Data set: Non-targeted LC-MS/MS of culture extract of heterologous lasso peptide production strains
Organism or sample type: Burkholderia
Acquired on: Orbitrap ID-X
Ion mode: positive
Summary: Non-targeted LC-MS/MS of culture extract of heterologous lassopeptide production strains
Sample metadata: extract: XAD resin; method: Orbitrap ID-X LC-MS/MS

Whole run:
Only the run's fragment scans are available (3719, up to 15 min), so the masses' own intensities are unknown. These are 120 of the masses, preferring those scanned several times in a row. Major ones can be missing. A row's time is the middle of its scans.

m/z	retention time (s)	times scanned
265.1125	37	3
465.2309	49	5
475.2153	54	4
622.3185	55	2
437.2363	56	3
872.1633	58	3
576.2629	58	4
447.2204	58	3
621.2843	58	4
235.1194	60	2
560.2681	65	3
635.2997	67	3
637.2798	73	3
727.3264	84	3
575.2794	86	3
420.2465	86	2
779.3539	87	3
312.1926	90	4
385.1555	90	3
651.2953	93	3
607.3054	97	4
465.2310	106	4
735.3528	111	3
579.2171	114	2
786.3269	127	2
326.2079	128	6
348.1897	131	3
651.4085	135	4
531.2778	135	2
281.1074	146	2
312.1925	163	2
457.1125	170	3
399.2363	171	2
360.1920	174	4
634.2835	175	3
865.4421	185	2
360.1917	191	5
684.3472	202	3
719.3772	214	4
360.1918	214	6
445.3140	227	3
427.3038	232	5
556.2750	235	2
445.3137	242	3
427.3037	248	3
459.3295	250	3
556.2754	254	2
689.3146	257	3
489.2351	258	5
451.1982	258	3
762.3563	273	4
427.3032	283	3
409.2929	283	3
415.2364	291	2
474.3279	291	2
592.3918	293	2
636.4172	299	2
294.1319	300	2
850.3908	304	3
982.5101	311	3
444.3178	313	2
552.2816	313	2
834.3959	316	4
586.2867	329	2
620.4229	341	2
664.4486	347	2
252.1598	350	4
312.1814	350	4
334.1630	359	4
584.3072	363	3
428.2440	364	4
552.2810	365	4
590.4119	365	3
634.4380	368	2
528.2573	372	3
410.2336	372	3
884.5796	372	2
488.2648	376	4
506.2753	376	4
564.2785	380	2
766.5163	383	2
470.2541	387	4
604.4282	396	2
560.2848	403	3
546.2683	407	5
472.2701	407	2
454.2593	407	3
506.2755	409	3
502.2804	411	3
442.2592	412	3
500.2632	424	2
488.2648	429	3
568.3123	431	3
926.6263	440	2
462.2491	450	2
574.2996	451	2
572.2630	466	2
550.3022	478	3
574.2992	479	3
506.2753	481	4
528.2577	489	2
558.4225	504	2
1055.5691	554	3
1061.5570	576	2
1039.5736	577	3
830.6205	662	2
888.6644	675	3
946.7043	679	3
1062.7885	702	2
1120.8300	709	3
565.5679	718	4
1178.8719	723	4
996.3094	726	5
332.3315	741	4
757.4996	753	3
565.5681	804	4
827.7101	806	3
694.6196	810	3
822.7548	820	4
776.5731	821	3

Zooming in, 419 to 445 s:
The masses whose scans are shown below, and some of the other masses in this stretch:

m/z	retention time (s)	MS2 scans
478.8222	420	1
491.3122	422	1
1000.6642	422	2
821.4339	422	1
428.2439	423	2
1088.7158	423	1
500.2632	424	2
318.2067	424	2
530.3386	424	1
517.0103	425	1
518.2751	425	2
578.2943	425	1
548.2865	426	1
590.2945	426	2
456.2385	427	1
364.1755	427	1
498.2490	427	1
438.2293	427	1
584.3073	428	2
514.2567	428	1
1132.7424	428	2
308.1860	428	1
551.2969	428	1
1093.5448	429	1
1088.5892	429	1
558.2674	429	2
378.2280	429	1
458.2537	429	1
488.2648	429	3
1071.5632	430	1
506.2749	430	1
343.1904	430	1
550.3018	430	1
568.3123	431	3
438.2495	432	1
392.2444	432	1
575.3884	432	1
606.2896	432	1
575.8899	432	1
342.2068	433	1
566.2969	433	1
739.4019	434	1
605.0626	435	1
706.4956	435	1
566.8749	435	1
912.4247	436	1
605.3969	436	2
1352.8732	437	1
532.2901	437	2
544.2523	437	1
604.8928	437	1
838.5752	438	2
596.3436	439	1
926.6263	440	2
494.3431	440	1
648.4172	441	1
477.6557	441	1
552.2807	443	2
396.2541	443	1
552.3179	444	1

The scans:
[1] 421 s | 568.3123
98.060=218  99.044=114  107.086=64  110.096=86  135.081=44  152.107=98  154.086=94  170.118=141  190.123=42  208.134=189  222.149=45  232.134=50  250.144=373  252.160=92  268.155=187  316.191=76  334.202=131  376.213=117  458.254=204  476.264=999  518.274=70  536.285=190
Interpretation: Ion C29H46NO10+, likely [M+H]+ of C29H45NO10; structure open. Estimated probability 0.85.
Peak assignments: 98.060 C5H8NO+; 99.044 C5H7O2+; 107.086 C8H11+; 110.096 C7H12N+; 135.081 C9H11O+; 152.107 C9H14NO+; 154.086 C8H12NO2+; 170.118 C9H16NO2+; 190.123 C12H16NO+; 208.134 C12H18NO2+; 222.149 C13H20NO2+; 232.134 C14H18NO2+; 250.144 C14H20NO3+; 252.160 C14H22NO3+; 268.155 C14H22NO4+; 316.191 C19H26NO3+; 334.202 C19H28NO4+; 376.213 C21H30NO5+; 458.254 C26H36NO6+; 476.264 C26H38NO7+; 518.274 C28H40NO8+; 536.285 C28H42NO9+

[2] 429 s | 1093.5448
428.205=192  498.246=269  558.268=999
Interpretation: The ion is C56H82N2NaO18+. This ion alone may not settle the call. Some main peaks are unassigned, so the spectrum may be mixed.

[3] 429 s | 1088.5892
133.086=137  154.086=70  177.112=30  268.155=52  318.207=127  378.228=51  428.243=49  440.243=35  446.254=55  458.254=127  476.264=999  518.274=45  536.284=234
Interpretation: Ion C56H86N3O18+, likely [2M+NH4]+ of C28H41NO9; structure open. This ion alone may not settle the call. Estimated probability 0.81.
Peak assignments: 154.086 C8H12NO2+; 268.155 C14H22NO4+; 318.207 C19H28NO3+; 378.228 C21H32NO5+; 428.243 C25H34NO5+; 446.254 C25H36NO6+; 458.254 C26H36NO6+; 476.264 C26H38NO7+; 518.274 C28H40NO8+

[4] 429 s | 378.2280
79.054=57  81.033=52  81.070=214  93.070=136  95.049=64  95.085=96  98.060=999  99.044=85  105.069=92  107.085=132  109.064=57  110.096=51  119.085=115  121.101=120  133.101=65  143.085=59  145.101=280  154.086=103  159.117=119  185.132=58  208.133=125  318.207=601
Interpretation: Ion C21H32NO5+, likely [M+H]+ of C21H31NO5; structure open. Estimated probability 0.87.
Ranked candidates for C21H31NO5 [M+H]+: CC(=O)OC(C)C=CC(=O)NC1CC(C)C(CC=C(C)C=CC=O)OC1C (in silico) (0.18); other (0.82)
Peak assignments: 79.054 C6H7+; 81.033 C5H5O+; 81.070 C6H9+; 93.070 C7H9+; 95.049 C6H7O+; 95.085 C7H11+; 98.060 C5H8NO+; 99.044 C5H7O2+; 105.069 C8H9+; 107.085 C8H11+; 109.064 C7H9O+; 110.096 C7H12N+; 119.085 C9H11+; 121.101 C9H13+; 143.085 C11H11+; 145.101 C11H13+; 154.086 C8H12NO2+; 159.117 C12H15+; 185.132 C14H17+; 208.133 C12H18NO2+; 318.207 C19H28NO3+

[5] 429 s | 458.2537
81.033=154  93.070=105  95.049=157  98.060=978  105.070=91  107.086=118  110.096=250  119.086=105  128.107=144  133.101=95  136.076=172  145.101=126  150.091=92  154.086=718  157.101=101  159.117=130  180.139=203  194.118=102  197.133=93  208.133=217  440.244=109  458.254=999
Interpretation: The ion is C26H36NO6+. Estimated probability 0.91.
Peak assignments: 81.033 C5H5O+; 93.070 C7H9+; 95.049 C6H7O+; 98.060 C5H8NO+; 105.070 C8H9+; 107.086 C8H11+; 110.096 C7H12N+; 119.086 C9H11+; 128.107 C7H14NO+; 136.076 C8H10NO+; 145.101 C11H13+; 150.091 C9H12NO+; 154.086 C8H12NO2+; 157.101 C12H13+; 159.117 C12H15+; 180.139 C11H18NO+; 194.118 C11H16NO2+; 197.133 C15H17+; 208.133 C12H18NO2+; 440.244 C26H34NO5+; 458.254 C26H36NO6+ (precursor)

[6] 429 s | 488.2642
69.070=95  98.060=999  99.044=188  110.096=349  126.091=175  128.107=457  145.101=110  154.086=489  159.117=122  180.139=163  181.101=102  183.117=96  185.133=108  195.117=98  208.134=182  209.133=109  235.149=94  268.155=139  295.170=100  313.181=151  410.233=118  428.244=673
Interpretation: The ion is C27H38NO7+. Estimated probability 0.98.
Peak assignments: 69.070 C5H9+; 98.060 C5H8NO+; 99.044 C5H7O2+; 110.096 C7H12N+; 126.091 C7H12NO+; 128.107 C7H14NO+; 145.101 C11H13+; 154.086 C8H12NO2+; 159.117 C12H15+; 180.139 C11H18NO+; 181.101 C14H13+; 183.117 C14H15+; 185.133 C14H17+; 195.117 C15H15+; 208.134 C12H18NO2+; 209.133 C16H17+; 235.149 C18H19+; 268.155 C14H22NO4+; 295.170 C20H23O2+; 313.181 C20H25O3+; 410.233 C25H32NO4+; 428.244 C25H34NO5+

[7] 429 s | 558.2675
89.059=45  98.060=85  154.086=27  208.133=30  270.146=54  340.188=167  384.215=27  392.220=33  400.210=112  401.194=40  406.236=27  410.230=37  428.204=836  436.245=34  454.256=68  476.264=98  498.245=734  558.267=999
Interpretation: Tentatively Thailanstatin A, CC(=O)OC(C)C=CC(=O)NC1CC(C)C(CC=C(C)C=CC2OC(CC(=O)O)CC3(CO3)C2O)OC1C or a related isomer (C28H41NO9, [M+Na]+). Estimated probability 0.51.
Ranked candidates for C28H41NO9 [M+Na]+: Thailanstatin A, CC(=O)OC(C)C=CC(=O)NC1CC(C)C(CC=C(C)C=CC2OC(CC(=O)O)CC3(CO3)C2O)OC1C (0.23); CC(=O)OC(C)C=CC(=O)NC1CCC(CC=C(C)C=CC2OC(CC(=O)CO)CC3(CO3)C2O)OC1C (0.05); CC(=O)OC(C)C=CC(=O)NC1CC(C)C(CC=C(C)C=CC2CC3(CO3)CC(O)(CC(=O)O)O2)OC1C (0.04); other (0.68)
Peak assignments: 89.059 C4H9O2+; 98.060 C5H8NO+; 270.146 C15H21NNaO2+; 340.188 C19H27NNaO3+; 400.210 C21H31NNaO5+; 401.194 C21H30NaO6+; 410.230 C23H33NNaO4+; 428.204 C22H31NNaO6+; 436.245 C25H35NNaO4+; 454.256 C25H37NNaO5+; 498.245 C26H37NNaO7+; 558.267 C28H41NNaO9+ (precursor)

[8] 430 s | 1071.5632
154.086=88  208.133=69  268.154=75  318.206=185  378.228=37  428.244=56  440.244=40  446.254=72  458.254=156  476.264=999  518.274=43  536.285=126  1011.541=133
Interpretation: Appears at about the same time as scan 3, and together they fit one molecule, C28H41NO9, as [2M+NH4]+ there and [2M+H]+ here. So this ion is probably C56H83N2O18+.
Peak assignments: 154.086 C8H12NO2+; 208.133 C12H18NO2+; 268.154 C14H22NO4+; 318.206 C19H28NO3+; 428.244 C25H34NO5+; 440.244 C26H34NO5+; 446.254 C25H36NO6+; 458.254 C26H36NO6+; 476.264 C26H38NO7+; 518.274 C28H40NO8+; 1011.541 C54H79N2O16+

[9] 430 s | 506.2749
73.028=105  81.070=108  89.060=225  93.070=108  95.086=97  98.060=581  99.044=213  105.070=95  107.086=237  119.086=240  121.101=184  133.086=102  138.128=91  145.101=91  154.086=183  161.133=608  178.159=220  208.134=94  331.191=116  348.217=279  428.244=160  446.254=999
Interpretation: Ion C27H40NO8+, likely [M+H]+ of C27H39NO8; structure open. Estimated probability 0.76.
Peak assignments: 73.028 C3H5O2+; 81.070 C6H9+; 93.070 C7H9+; 95.086 C7H11+; 98.060 C5H8NO+; 99.044 C5H7O2+; 105.070 C8H9+; 107.086 C8H11+; 119.086 C9H11+; 121.101 C9H13+; 138.128 C9H16N+; 145.101 C11H13+; 154.086 C8H12NO2+; 161.133 C12H17+; 178.159 C12H20N+; 208.134 C12H18NO2+; 331.191 C20H27O4+; 348.217 C20H30NO4+; 428.244 C25H34NO5+; 446.254 C25H36NO6+

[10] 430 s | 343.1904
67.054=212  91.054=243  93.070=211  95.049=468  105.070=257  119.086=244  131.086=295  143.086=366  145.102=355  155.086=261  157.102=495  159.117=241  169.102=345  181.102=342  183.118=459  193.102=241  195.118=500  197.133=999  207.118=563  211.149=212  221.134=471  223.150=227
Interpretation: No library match. No formula scored well. By mass alone: 169.102 C13H13+, 159.117 C12H15+, 157.102 C12H13+, 155.086 C12H11+, 145.102 C11H13+, 143.086 C11H11+, 131.086 C10H11+, 119.086 C9H11+, 105.070 C8H9+, 95.049 C6H7O+, 93.070 C7H9+, 91.054 C7H7+, 67.054 C5H7+. Possible markers: 91.054 (benzyl or tropylium).

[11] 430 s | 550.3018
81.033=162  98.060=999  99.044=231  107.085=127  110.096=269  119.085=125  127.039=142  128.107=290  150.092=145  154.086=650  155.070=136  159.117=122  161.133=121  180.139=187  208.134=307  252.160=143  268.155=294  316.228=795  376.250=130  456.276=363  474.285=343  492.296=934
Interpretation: Appears at about the same time as scan 1, and the two masses fit one molecule, C29H45NO10, as [M+H]+ there and [M+H-H2O]+ here. Without that clue: Tentatively CC(=O)OC(C)C=CC(=O)NC1CC(C)C(CC=C(C)C=CC2OC(CC(=O)CO)CC3(CO3)C2O)OC1C or a related isomer (C29H43NO9, [M+H]+). Estimated probability 0.52.
Peak assignments: 81.033 C5H5O+; 98.060 C5H8NO+; 99.044 C5H7O2+; 107.085 C8H11+; 110.096 C7H12N+; 119.085 C9H11+; 127.039 C6H7O3+; 128.107 C7H14NO+; 150.092 C9H12NO+; 154.086 C8H12NO2+; 155.070 C8H11O3+; 159.117 C12H15+; 161.133 C12H17+; 180.139 C11H18NO+; 208.134 C12H18NO2+; 252.160 C14H22NO3+; 268.155 C14H22NO4+; 316.228 C20H30NO2+; 376.250 C22H34NO4+; 456.276 C27H38NO5+; 474.285 C27H40NO6+; 492.296 C27H42NO7+

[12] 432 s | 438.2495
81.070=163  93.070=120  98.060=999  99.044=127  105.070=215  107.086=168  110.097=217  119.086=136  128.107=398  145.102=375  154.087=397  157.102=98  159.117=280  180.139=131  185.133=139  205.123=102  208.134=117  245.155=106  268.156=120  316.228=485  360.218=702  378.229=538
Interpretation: Ion C23H36NO7+, likely [M+H]+ of C23H35NO7; structure open. Estimated probability 0.81.
Peak assignments: 81.070 C6H9+; 93.070 C7H9+; 98.060 C5H8NO+; 99.044 C5H7O2+; 105.070 C8H9+; 107.086 C8H11+; 110.097 C7H12N+; 119.086 C9H11+; 128.107 C7H14NO+; 145.102 C11H13+; 154.087 C8H12NO2+; 157.102 C12H13+; 159.117 C12H15+; 180.139 C11H18NO+; 185.133 C14H17+; 205.123 C13H17O2+; 208.134 C12H18NO2+; 245.155 C16H21O2+; 268.156 C14H22NO4+; 316.228 C20H30NO2+; 360.218 C21H30NO4+; 378.229 C21H32NO5+

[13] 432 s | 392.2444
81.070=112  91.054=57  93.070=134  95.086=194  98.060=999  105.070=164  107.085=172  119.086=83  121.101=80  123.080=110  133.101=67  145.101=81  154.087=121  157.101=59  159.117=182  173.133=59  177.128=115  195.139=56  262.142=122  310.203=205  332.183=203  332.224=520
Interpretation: Ion C22H34NO5+, likely [M+H]+ of C22H33NO5; structure open. Estimated probability 0.79.
Peak assignments: 81.070 C6H9+; 91.054 C7H7+; 93.070 C7H9+; 95.086 C7H11+; 98.060 C5H8NO+; 105.070 C8H9+; 107.085 C8H11+; 119.086 C9H11+; 121.101 C9H13+; 123.080 C8H11O+; 145.101 C11H13+; 154.087 C8H12NO2+; 157.101 C12H13+; 159.117 C12H15+; 173.133 C13H17+; 177.128 C12H17O+; 195.139 C12H19O2+

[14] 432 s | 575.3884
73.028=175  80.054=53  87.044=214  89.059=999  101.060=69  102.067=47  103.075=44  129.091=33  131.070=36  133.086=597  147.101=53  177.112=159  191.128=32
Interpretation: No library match. No formula scored well. By mass alone: 147.101 C7H15O3+, 101.060 C5H9O2+, 89.059 C4H9O2+, 87.044 C4H7O2+, 73.028 C3H5O2+. Possible markers: 89.059 (polyethylene glycol unit).

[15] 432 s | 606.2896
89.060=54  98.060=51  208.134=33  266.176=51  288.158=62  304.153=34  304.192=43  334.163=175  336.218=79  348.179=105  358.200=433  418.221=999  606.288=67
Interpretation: Ion C29H45NNaO11+, likely [M+Na]+ of C29H45NO11; structure open. This ion alone may not settle the call. Estimated probability 0.87.
Peak assignments: 89.060 C4H9O2+; 98.060 C5H8NO+; 266.176 C15H24NO3+; 288.158 C15H23NNaO3+; 304.192 C18H26NO3+; 334.163 C16H25NNaO5+; 336.218 C19H30NO4+; 348.179 C17H27NNaO5+; 358.200 C19H29NNaO4+; 606.288 C29H45NNaO11+ (precursor)

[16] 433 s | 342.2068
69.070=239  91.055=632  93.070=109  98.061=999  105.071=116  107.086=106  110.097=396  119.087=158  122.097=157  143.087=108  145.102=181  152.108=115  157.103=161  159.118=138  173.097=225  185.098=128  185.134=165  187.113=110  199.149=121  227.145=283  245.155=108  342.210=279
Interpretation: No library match. No formula scored well. By mass alone: 107.086 C8H11+, 105.071 C8H9+, 98.061 C5H8NO+, 93.070 C7H9+, 91.055 C7H7+, 69.070 C5H9+. Possible markers: 91.055 (benzyl or tropylium).

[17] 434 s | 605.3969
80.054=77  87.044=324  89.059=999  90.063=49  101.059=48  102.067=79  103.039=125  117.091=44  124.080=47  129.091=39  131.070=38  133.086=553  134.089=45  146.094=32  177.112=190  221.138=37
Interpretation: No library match. No formula scored well. By mass alone: 103.039 C4H7O3+, 89.059 C4H9O2+, 87.044 C4H7O2+. Possible markers: 89.059 (polyethylene glycol unit).

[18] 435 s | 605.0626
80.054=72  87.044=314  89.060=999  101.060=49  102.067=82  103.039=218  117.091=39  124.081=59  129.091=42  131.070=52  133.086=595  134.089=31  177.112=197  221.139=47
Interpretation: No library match. Ranked ion formulas (unconfirmed): C22H21O20+ 0.86. The first would be C22H20O20 as [M+H]+. If C22H21O20+: assigned product ions: 131.070 C6H11O3+, 129.091 C7H13O2+, 103.039 C4H7O3+, 101.060 C5H9O2+, 89.060 C4H9O2+, 87.044 C4H7O2+.

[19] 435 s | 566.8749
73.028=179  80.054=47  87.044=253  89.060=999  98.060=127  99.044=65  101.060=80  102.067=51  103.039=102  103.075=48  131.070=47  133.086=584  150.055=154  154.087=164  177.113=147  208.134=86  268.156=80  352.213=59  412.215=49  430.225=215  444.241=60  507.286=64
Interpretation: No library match. No formula scored well. By mass alone: 154.087 C8H12NO2+, 103.039 C4H7O3+, 101.060 C5H9O2+, 99.044 C5H7O2+, 98.060 C5H8NO+, 89.060 C4H9O2+, 87.044 C4H7O2+, 73.028 C3H5O2+. Possible markers: 89.060 (polyethylene glycol unit).

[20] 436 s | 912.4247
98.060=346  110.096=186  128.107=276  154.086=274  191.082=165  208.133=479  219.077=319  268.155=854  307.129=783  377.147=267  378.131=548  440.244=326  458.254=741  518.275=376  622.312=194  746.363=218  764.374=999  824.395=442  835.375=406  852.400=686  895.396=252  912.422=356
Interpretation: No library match. No formula scored well. Neutral losses: NH3 to 895.396, C2H4O2 to 852.400. By mass alone: 154.086 C8H12NO2+, 110.096 C7H12N+, 98.060 C5H8NO+.

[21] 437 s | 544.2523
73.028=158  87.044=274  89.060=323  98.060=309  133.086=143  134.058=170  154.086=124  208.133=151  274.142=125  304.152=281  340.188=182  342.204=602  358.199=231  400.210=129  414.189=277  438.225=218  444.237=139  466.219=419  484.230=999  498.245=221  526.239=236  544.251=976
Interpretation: Tentatively CC(=O)OC(C)C=CC(=O)NC1CC(C)C(CC=C(C)C=CC2CC3(CO3)CC(OC(=O)O)O2)OC1C or a related isomer (C27H39NO9, [M+Na]+). Estimated probability 0.50.
Peak assignments: 73.028 C3H5O2+; 87.044 C4H7O2+; 89.060 C4H9O2+; 98.060 C5H8NO+; 134.058 C6H9NNaO+; 154.086 C8H12NO2+; 208.133 C12H18NO2+; 274.142 C14H21NNaO3+; 304.152 C15H23NNaO4+; 340.188 C19H27NNaO3+; 342.204 C19H29NNaO3+; 358.199 C19H29NNaO4+; 400.210 C21H31NNaO5+; 414.189 C21H29NNaO6+; 438.225 C24H33NNaO5+; 466.219 C25H33NNaO6+; 484.230 C25H35NNaO7+; 498.245 C26H37NNaO7+; 526.239 C27H37NNaO8+; 544.251 C27H39NNaO9+ (precursor)

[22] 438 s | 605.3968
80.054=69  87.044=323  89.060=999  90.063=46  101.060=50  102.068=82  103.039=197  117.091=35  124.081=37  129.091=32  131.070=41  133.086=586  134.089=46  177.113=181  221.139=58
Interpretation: Ion C27H58NO13+, likely [M+NH4]+ of C27H54O13; structure open. The selected precursor is its M+1 isotope peak. Estimated probability 0.80.

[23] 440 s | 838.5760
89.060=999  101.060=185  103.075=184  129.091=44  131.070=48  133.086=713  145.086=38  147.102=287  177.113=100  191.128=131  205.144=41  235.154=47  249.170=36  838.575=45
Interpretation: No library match. No formula scored well. By mass alone: 147.102 C7H15O3+, 103.075 C5H11O2+, 101.060 C5H9O2+, 89.060 C4H9O2+. Possible markers: 89.060 (polyethylene glycol unit).

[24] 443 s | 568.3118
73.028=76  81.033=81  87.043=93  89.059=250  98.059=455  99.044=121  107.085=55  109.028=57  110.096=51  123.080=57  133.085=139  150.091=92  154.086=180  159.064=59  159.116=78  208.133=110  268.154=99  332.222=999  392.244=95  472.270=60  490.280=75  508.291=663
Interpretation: Ion C29H46NO10+, likely [M+H]+ of C29H45NO10; structure open. Estimated probability 0.83.
Ranked candidates for C29H45NO10 [M+H]+: COC(=O)CC1CC(O)(CO)C(O)C(C=CC(C)=CCC2OC(C)C(NC(=O)C=CC(C)OC(C)=O)CC2C)O1 (in silico) (0.10); other (0.90)
Peak assignments: 73.028 C3H5O2+; 81.033 C5H5O+; 87.043 C4H7O2+; 89.059 C4H9O2+; 98.059 C5H8NO+; 99.044 C5H7O2+; 107.085 C8H11+; 109.028 C6H5O2+; 110.096 C7H12N+; 123.080 C8H11O+; 150.091 C9H12NO+; 154.086 C8H12NO2+; 159.064 C7H11O4+; 159.116 C12H15+; 208.133 C12H18NO2+; 268.154 C14H22NO4+; 332.222 C20H30NO3+; 392.244 C22H34NO5+; 472.270 C27H38NO6+; 490.280 C27H40NO7+; 508.291 C27H42NO8+

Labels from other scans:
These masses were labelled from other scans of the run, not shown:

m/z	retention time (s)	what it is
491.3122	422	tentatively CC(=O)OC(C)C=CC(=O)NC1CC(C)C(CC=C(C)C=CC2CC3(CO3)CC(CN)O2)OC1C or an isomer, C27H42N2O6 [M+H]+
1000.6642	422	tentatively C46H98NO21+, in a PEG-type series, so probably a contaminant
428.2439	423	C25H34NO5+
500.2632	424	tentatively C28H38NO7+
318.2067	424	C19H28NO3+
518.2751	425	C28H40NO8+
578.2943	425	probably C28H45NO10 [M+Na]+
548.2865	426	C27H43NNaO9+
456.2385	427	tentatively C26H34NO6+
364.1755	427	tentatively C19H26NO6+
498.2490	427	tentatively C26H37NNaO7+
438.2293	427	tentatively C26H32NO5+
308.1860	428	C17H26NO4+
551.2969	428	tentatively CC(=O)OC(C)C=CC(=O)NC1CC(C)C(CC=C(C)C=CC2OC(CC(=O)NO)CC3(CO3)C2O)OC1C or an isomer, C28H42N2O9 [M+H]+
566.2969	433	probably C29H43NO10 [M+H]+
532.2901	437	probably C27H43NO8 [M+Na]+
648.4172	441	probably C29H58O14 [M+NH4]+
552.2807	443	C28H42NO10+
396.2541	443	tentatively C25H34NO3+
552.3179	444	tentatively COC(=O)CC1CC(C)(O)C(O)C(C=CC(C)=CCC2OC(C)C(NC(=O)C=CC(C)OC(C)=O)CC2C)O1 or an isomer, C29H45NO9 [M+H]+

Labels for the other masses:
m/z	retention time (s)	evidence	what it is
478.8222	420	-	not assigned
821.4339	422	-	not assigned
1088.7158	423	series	probably an ethoxylated polymer, in a series 44.026 Da apart in neutral mass
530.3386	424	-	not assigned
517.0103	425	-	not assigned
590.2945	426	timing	probably [M+Na]+ of the molecule that gives 568.3123 (C29H45NO10)
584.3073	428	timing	probably [M+H]+ of the molecule that gives 606.2896 (C29H45NO11)
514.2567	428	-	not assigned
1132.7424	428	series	probably an ethoxylated polymer, in a series 44.026 Da apart in neutral mass
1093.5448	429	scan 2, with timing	probably [2M+Na]+ of the molecule that gives 558.2674 (tentatively Thailanstatin A or an isomer)
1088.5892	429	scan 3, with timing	probably [2M+NH4]+ of the molecule that gives 1071.5632 (C28H41NO9)
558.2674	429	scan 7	tentatively Thailanstatin A or an isomer, C28H41NO9 [M+Na]+
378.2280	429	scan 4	probably C21H31NO5 [M+H]+
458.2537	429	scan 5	C26H36NO6+
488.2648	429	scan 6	C27H38NO7+
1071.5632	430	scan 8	probably C28H41NO9 [2M+H]+
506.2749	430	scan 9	probably C27H39NO8 [M+H]+
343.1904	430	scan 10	not assigned
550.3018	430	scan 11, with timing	tentatively CC(=O)OC(C)C=CC(=O)NC1CC(C)C(CC=C(C)C=CC2OC(CC(=O)CO)CC3(CO3)C2O)OC1C or an isomer, C29H43NO9 [M+H]+, though it may just be [M+H-H2O]+ of the molecule that gives 568.3123 (C29H45NO10)
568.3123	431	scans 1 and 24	probably C29H45NO10 [M+H]+
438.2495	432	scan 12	probably C23H35NO7 [M+H]+
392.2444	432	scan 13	probably C22H33NO5 [M+H]+
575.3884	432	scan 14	not assigned
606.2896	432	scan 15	probably C29H45NO11 [M+Na]+
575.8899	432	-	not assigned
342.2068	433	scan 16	not assigned
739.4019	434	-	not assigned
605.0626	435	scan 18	not assigned
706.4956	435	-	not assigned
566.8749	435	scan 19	not assigned
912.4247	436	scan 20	not assigned
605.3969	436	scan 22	perhaps an isotope peak of C27H58NO13+
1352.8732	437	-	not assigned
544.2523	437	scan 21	tentatively CC(=O)OC(C)C=CC(=O)NC1CC(C)C(CC=C(C)C=CC2CC3(CO3)CC(OC(=O)O)O2)OC1C or an isomer, C27H39NO9 [M+Na]+
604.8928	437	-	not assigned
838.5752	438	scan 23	not assigned
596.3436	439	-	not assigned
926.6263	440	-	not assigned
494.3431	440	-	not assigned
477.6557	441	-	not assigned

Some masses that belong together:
- At 429 s, 2 masses probably come from one molecule, tentatively Thailanstatin A or an isomer (C28H41NO9): 558.2674 [M+Na]+ and 1093.5448 [2M+Na]+.
- At 430 s, 2 masses probably come from one molecule, C28H41NO9: 1071.5632 [2M+H]+ and 1088.5892 [2M+NH4]+.
- At 431 s, 2 masses probably come from one molecule, C29H45NO10: 568.3123 [M+H]+ and 590.2945 [M+Na]+.
- At 432 s, 2 masses probably come from one molecule, C29H45NO11: 606.2896 [M+Na]+ and 584.3073 [M+H]+.